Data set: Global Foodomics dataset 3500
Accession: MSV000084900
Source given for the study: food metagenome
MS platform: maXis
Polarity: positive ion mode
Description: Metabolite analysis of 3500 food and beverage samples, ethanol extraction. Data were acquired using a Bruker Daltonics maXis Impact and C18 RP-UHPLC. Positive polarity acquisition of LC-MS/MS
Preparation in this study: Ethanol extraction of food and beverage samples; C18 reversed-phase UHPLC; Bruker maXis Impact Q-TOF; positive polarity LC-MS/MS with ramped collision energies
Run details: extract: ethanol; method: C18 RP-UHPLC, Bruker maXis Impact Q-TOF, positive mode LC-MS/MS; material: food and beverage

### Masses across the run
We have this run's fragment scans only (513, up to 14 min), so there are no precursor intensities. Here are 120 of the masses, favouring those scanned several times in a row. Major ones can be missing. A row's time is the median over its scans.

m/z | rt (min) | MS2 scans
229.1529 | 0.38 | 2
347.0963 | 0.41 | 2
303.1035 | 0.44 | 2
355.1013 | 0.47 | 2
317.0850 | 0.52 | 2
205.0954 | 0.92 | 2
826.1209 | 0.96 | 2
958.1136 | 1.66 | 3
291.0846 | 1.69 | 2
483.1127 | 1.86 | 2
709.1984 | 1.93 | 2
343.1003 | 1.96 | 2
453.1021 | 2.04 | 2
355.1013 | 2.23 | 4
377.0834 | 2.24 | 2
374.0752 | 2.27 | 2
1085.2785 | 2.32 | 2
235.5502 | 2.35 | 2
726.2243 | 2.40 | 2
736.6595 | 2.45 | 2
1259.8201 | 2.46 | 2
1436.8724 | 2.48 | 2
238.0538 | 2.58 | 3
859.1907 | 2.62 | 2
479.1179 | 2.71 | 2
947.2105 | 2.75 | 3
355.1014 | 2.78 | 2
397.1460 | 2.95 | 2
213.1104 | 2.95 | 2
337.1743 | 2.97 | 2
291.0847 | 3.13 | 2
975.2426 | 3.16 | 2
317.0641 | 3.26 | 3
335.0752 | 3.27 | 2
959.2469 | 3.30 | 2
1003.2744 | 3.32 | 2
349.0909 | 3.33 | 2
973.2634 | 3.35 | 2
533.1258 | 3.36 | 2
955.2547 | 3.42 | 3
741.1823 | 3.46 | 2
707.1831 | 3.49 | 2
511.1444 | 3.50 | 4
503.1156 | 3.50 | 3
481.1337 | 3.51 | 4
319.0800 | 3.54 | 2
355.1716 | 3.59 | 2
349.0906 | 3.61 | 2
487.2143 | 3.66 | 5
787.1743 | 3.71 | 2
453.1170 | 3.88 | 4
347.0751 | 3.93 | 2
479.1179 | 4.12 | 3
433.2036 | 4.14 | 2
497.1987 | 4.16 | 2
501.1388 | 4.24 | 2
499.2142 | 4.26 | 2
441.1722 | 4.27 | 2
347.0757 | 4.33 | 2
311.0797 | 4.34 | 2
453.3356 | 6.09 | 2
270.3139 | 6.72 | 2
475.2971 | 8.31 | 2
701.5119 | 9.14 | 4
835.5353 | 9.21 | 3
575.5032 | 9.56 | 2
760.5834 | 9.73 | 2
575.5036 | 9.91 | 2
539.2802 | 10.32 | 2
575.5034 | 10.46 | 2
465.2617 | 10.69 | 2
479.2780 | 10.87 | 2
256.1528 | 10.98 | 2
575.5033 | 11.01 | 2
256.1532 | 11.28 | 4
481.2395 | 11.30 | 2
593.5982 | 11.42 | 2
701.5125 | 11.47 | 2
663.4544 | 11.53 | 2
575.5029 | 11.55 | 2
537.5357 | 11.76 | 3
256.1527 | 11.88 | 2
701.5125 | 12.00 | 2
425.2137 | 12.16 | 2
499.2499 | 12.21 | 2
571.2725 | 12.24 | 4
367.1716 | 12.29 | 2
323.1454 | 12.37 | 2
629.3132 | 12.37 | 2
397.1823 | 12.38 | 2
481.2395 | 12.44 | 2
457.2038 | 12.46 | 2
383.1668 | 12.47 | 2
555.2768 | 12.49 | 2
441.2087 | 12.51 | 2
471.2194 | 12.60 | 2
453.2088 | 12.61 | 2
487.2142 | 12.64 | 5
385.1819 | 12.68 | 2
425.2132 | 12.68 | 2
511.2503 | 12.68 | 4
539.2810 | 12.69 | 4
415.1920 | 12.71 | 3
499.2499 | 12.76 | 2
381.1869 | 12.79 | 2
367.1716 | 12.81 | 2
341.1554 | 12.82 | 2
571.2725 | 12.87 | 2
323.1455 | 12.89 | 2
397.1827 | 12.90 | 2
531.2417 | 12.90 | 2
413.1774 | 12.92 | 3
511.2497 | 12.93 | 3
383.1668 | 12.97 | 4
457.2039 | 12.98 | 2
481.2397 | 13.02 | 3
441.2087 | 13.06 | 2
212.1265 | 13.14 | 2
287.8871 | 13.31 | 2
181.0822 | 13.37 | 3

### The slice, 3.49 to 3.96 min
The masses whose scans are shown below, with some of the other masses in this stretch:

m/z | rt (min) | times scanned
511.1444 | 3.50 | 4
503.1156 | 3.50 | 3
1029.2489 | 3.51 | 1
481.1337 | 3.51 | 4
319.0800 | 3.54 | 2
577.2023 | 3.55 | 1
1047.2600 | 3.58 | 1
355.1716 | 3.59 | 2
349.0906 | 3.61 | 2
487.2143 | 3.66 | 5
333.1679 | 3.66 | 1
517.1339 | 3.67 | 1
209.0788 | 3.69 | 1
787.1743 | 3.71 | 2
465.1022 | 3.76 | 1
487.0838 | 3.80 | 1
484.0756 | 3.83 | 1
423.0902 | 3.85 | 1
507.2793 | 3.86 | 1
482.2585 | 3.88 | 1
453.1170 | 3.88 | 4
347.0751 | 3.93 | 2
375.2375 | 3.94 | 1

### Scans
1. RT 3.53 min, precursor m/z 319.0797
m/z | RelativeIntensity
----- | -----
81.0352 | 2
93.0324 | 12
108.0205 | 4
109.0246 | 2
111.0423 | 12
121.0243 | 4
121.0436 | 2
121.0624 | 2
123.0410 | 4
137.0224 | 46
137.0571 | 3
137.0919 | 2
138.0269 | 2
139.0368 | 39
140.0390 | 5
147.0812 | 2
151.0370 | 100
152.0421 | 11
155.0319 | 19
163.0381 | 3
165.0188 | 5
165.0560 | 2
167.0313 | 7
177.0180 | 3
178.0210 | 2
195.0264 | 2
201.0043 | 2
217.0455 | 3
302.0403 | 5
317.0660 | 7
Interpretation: C16H15O7+; most likely C16H14O7 as [M+H]+. No structure assigned.
Peak assignments: 167.0313 C8H7O4+; 155.0319 C7H7O4+; 151.0370 C8H7O3+; 139.0368 C7H7O3+; 137.0224 C7H5O3+; 111.0423 C6H7O2+; 93.0324 C6H5O+

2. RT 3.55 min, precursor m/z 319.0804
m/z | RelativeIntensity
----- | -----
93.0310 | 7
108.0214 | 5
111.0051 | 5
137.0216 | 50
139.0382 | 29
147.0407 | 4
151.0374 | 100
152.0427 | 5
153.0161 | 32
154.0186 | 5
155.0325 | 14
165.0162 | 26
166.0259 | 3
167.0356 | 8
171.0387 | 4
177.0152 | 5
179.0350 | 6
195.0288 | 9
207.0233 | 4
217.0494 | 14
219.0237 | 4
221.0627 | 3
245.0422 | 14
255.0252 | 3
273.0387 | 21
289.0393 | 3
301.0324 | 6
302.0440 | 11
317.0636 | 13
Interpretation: C16H15O7+; most likely C16H14O7 as [M+H]+. No structure assigned. This scan alone may not settle the call.
Peak assignments: 273.0387 C14H9O6+; 245.0422 C13H9O5+; 177.0152 C9H5O4+; 165.0162 C8H5O4+; 155.0325 C7H7O4+; 153.0161 C7H5O4+; 151.0374 C8H7O3+; 139.0382 C7H7O3+; 137.0216 C7H5O3+; 111.0051 C5H3O3+

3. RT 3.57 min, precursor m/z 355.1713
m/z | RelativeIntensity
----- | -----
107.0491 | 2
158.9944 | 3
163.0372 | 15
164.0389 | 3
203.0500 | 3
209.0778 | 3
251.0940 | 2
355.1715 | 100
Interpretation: Ion formula probably C16H28NaO7+. This scan alone may not settle the call.
Structure candidates for C16H28O7 [M+Na]+, most likely first: C=CC(C)(CCC=C(C)CO)OC1OC(CO)C(O)C(O)C1O: 9%; C=CC(C)(O)CC=CC(C)(C)OC1OC(CO)C(O)C(O)C1O: 5%; CC(C)=CCCC(C)=CC(O)OC1OC(CO)C(O)C(O)C1O: 5%; C=CC(C)(CCC(O)C(=C)C)OC1OC(CO)C(O)C(O)C1O: 4%; not listed: 77%
Peak assignments: 355.1715 C16H28NaO7+ (precursor); 209.0778 C9H14NaO4+; 203.0500 C6H12NaO6+; 163.0372 C9H7O3+; 107.0491 C7H7O+

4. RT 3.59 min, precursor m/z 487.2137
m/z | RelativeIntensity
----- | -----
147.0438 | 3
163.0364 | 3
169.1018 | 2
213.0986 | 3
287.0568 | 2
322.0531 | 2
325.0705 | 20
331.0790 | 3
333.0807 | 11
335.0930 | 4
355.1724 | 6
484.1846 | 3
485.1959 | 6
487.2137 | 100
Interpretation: C21H36NaO11+; most likely C21H36O11 as [M+Na]+. No structure assigned. This scan alone may not settle the call.
Peak assignments: 487.2137 C21H36NaO11+ (precursor); 355.1724 C18H27O7+; 333.0807 C13H17O10+; 287.0568 C8H15O11+; 163.0364 C9H7O3+; 147.0438 C9H7O2+

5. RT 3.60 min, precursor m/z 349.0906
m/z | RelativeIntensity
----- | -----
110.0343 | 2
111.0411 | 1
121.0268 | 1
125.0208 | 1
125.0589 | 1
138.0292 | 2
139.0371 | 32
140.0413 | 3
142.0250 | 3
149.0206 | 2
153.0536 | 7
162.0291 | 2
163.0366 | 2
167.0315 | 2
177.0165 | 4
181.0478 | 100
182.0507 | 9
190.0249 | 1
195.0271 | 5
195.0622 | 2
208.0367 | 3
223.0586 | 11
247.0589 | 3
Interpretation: C17H17O8+; most likely C17H16O8 as [M+H]+. No structure assigned. Likely class: Flavonoids.
Structure candidates for C17H16O8 [M+H]+, most likely first: 2-(4-hydroxy-3,5-dimethoxyphenyl)chromene-2,3,5,7-tetrol, COc1cc(C2(O)Oc3cc(O)cc(O)c3C=C2O)cc(OC)c1O: 10%; COc1cc(OC)c2c(c1)OC(c1cc(O)c(O)c(O)c1)C(O)C2=O: 3%; not listed: 87%
Peak assignments: 223.0586 C11H11O5+; 195.0271 C9H7O5+; 181.0478 C9H9O4+; 177.0165 C9H5O4+; 153.0536 C8H9O3+; 139.0371 C7H7O3+

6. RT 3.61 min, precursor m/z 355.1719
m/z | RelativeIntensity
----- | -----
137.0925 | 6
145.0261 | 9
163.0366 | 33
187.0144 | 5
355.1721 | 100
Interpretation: C16H28NaO7+; most likely C16H28O7 as [M+Na]+. No structure assigned. This scan alone may not settle the call.
Peak assignments: 355.1721 C16H28NaO7+ (precursor); 163.0366 C9H7O3+; 145.0261 C9H5O2+; 137.0925 C7H14NaO+

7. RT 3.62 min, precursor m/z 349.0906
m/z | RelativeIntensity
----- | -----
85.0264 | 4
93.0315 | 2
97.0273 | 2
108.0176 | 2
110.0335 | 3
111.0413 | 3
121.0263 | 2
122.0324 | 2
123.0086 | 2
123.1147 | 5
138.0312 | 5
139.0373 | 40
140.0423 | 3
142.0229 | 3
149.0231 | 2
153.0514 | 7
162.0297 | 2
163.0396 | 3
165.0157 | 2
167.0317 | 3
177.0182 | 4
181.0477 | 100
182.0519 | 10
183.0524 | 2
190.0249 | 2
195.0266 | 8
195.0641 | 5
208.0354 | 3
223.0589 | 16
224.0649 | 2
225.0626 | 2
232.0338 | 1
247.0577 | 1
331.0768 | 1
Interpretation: C17H17O8+; most likely C17H16O8 as [M+H]+. No structure assigned.
Structure candidates for C17H16O8 [M+H]+, most likely first: 2-(4-hydroxy-3,5-dimethoxyphenyl)chromene-2,3,5,7-tetrol, COc1cc(C2(O)Oc3cc(O)cc(O)c3C=C2O)cc(OC)c1O: 10%; COc1cc(OC)c2c(c1)OC(c1cc(O)c(O)c(O)c1)C(O)C2=O: 3%; not listed: 87%
Peak assignments: 223.0589 C11H11O5+; 195.0641 C10H11O4+; 195.0266 C9H7O5+; 181.0477 C9H9O4+; 139.0373 C7H7O3+

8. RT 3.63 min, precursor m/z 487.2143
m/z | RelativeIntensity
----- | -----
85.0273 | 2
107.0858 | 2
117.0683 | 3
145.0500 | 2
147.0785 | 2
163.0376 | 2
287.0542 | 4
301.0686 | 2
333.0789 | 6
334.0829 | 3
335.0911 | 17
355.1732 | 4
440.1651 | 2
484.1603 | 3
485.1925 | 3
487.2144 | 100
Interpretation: C21H36NaO11+; most likely C21H36O11 as [M+Na]+. No structure assigned. This scan alone may not settle the call.
Peak assignments: 487.2144 C21H36NaO11+ (precursor); 355.1732 C18H27O7+; 333.0789 C13H17O10+; 163.0376 C9H7O3+; 147.0785 C10H11O+; 117.0683 C9H9+; 107.0858 C8H11+; 85.0273 C4H5O2+

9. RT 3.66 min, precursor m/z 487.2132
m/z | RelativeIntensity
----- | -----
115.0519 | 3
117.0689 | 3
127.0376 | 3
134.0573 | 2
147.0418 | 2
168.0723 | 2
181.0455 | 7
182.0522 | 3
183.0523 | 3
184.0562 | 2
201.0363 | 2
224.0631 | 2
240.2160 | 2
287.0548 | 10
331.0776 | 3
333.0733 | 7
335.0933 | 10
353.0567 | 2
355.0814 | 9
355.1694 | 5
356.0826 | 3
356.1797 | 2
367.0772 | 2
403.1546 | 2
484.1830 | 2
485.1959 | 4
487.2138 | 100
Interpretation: Ion formula probably C21H36NaO11+.
Peak assignments: 487.2138 C21H36NaO11+ (precursor); 355.1694 C16H28NaO7+; 333.0733 C11H18NaO10+; 181.0455 C7H10NaO4+; 147.0418 C9H7O2+; 127.0376 C6H7O3+; 117.0689 C9H9+

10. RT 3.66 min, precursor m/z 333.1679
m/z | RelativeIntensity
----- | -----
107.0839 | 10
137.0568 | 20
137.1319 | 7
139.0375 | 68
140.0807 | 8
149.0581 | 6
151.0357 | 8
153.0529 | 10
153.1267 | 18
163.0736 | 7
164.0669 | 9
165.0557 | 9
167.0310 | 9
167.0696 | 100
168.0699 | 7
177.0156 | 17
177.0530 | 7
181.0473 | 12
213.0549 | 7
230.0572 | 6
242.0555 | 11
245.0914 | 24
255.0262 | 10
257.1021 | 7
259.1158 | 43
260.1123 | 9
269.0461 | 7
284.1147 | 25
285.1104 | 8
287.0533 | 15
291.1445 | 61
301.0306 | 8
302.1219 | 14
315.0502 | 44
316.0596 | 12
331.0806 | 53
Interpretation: Ion formula probably C15H21N6O3+. This scan alone may not settle the call.
Peak assignments: 302.1219 C14H16N5O3+; 291.1445 C14H19N4O3+; 260.1123 C12H14N5O2+; 259.1158 C13H15N4O2+; 245.0914 C13H13N2O3+; 177.0530 C10H9O3+; 167.0696 C9H11O3+; 163.0736 C10H11O2+; 153.1267 C10H17O+; 153.0529 C8H9O3+; 149.0581 C9H9O2+; 140.0807 C6H10N3O+; 139.0375 C7H7O3+; 137.1319 C10H17+; 107.0839 C8H11+

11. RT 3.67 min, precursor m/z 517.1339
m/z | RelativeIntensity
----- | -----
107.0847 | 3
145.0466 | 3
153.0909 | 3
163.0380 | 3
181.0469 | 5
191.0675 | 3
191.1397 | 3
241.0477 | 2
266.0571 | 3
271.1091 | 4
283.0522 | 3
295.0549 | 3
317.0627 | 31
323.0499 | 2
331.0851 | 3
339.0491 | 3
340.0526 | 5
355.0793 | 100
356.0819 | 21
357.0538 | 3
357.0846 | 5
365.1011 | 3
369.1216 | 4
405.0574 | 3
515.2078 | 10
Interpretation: Ion formula probably C25H25O12+.
Structure candidates for C25H25O12 [M]+, most likely first: COc1cc(-c2[o+]c3cc(O)cc4c3c(c2OC2OC(CO)C(O)C(O)C2O)C=CO4)cc(OC)c1O: 40%; not listed: 60%
Peak assignments: 355.0793 C19H15O7+; 317.0627 C16H13O7+; 271.1091 C20H15O+; 181.0469 C9H9O4+

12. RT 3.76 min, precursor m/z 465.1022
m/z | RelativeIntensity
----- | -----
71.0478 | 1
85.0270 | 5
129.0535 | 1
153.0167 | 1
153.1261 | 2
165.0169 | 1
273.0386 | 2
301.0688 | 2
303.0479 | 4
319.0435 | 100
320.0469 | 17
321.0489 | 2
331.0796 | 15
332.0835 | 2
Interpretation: [M+H]+ of Myricitrin (C21H20O12); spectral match. CC1OC(Oc2c(-c3cc(O)c(O)c(O)c3)oc3cc(O)cc(O)c3c2=O)C(O)C(O)C1O Regioisomers cannot be ruled out by MS2. (Flavonoids).
Peak assignments: 319.0435 C15H11O8+; 273.0386 C14H9O6+; 129.0535 C6H9O3+; 85.0270 C4H5O2+

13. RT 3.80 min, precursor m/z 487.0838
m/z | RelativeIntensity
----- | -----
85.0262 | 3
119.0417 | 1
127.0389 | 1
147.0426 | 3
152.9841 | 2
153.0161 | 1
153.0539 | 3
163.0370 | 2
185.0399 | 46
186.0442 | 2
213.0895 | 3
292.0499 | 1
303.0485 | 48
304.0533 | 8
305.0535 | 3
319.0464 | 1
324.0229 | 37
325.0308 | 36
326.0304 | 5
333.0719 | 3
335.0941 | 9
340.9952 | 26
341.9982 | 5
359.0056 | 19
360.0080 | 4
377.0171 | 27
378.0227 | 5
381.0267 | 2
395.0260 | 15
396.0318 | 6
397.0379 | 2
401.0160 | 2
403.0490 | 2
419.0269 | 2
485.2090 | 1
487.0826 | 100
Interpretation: Comes out with scan 12, and the two masses fit one molecule, C21H20O12, as [M+H]+ there and [M+Na]+ here. Without that clue: [M+Na]+ of C21H20O12: Hyperoside, O=c1c(OC2OC(CO)C(O)C(O)C2O)c(-c2ccc(O)c(O)c2)oc2cc(O)cc(O)c12, or an isomer much like it. Likely class: Flavonoids.
Structure candidates for C21H20O12 [M+Na]+, most likely first: Hyperoside, O=c1c(OC2OC(CO)C(O)C(O)C2O)c(-c2ccc(O)c(O)c2)oc2cc(O)cc(O)c12: 40%; Spiraeoside, O=c1c(O)c(-c2ccc(OC3OC(CO)C(O)C(O)C3O)c(O)c2)oc2cc(O)cc(O)c12: 4%; not listed: 56%
Peak assignments: 487.0826 C21H20NaO12+ (precursor); 303.0485 C15H11O7+; 213.0895 C14H13O2+; 185.0399 C6H10NaO5+; 153.0539 C8H9O3+; 147.0426 C9H7O2+

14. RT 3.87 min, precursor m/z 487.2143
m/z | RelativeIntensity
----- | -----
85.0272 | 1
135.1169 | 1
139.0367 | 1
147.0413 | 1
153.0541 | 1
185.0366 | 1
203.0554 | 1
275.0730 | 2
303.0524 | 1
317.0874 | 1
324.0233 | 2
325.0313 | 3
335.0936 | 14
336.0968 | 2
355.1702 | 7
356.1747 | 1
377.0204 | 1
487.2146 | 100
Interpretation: C21H36NaO11+; most likely C21H36O11 as [M+Na]+. No structure assigned.
Peak assignments: 487.2146 C21H36NaO11+ (precursor); 355.1702 C16H28NaO7+; 153.0541 C8H9O3+; 139.0367 C7H7O3+

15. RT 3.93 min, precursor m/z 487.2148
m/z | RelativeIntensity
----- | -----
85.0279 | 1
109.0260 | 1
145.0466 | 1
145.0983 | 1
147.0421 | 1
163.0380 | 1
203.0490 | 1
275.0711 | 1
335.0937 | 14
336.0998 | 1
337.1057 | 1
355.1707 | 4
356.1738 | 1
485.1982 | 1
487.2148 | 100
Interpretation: C21H36NaO11+; most likely C21H36O11 as [M+Na]+. No structure assigned.
Peak assignments: 487.2148 C21H36NaO11+ (precursor); 163.0380 C9H7O3+; 147.0421 C9H7O2+

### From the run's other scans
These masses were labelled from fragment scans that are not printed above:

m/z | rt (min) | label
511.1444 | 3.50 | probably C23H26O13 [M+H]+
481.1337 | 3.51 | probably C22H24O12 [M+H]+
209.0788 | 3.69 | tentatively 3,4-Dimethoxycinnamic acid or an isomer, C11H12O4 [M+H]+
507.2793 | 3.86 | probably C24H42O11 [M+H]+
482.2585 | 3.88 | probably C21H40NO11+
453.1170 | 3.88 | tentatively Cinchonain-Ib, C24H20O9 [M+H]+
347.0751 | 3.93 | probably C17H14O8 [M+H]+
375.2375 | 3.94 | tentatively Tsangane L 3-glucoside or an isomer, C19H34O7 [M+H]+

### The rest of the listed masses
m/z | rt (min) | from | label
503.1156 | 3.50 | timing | probably [M+Na]+ of the molecule that gives 481.1337 (C22H24O12)
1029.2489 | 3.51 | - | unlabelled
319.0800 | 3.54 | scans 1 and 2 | probably C16H14O7 [M+H]+
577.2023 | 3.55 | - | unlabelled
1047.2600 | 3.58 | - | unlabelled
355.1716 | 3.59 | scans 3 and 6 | probably C16H28O7 [M+Na]+
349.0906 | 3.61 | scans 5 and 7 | probably C17H16O8 [M+H]+
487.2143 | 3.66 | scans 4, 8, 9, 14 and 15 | probably C21H36O11 [M+Na]+
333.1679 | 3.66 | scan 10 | tentatively C15H21N6O3+
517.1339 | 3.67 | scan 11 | tentatively C25H25O12+
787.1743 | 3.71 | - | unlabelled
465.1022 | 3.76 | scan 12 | putatively Myricitrin or an isomer, C21H20O12 [M+H]+
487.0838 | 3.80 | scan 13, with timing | Hyperoside or an isomer, C21H20O12 [M+Na]+, though it may just be [M+Na]+ of the molecule that gives 465.1022 (putatively Myricitrin or an isomer)
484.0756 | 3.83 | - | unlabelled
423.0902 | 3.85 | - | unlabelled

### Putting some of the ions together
- At 3.51 min, 2 masses probably come from one molecule, C22H24O12: 481.1337 [M+H]+ and 503.1156 [M+Na]+.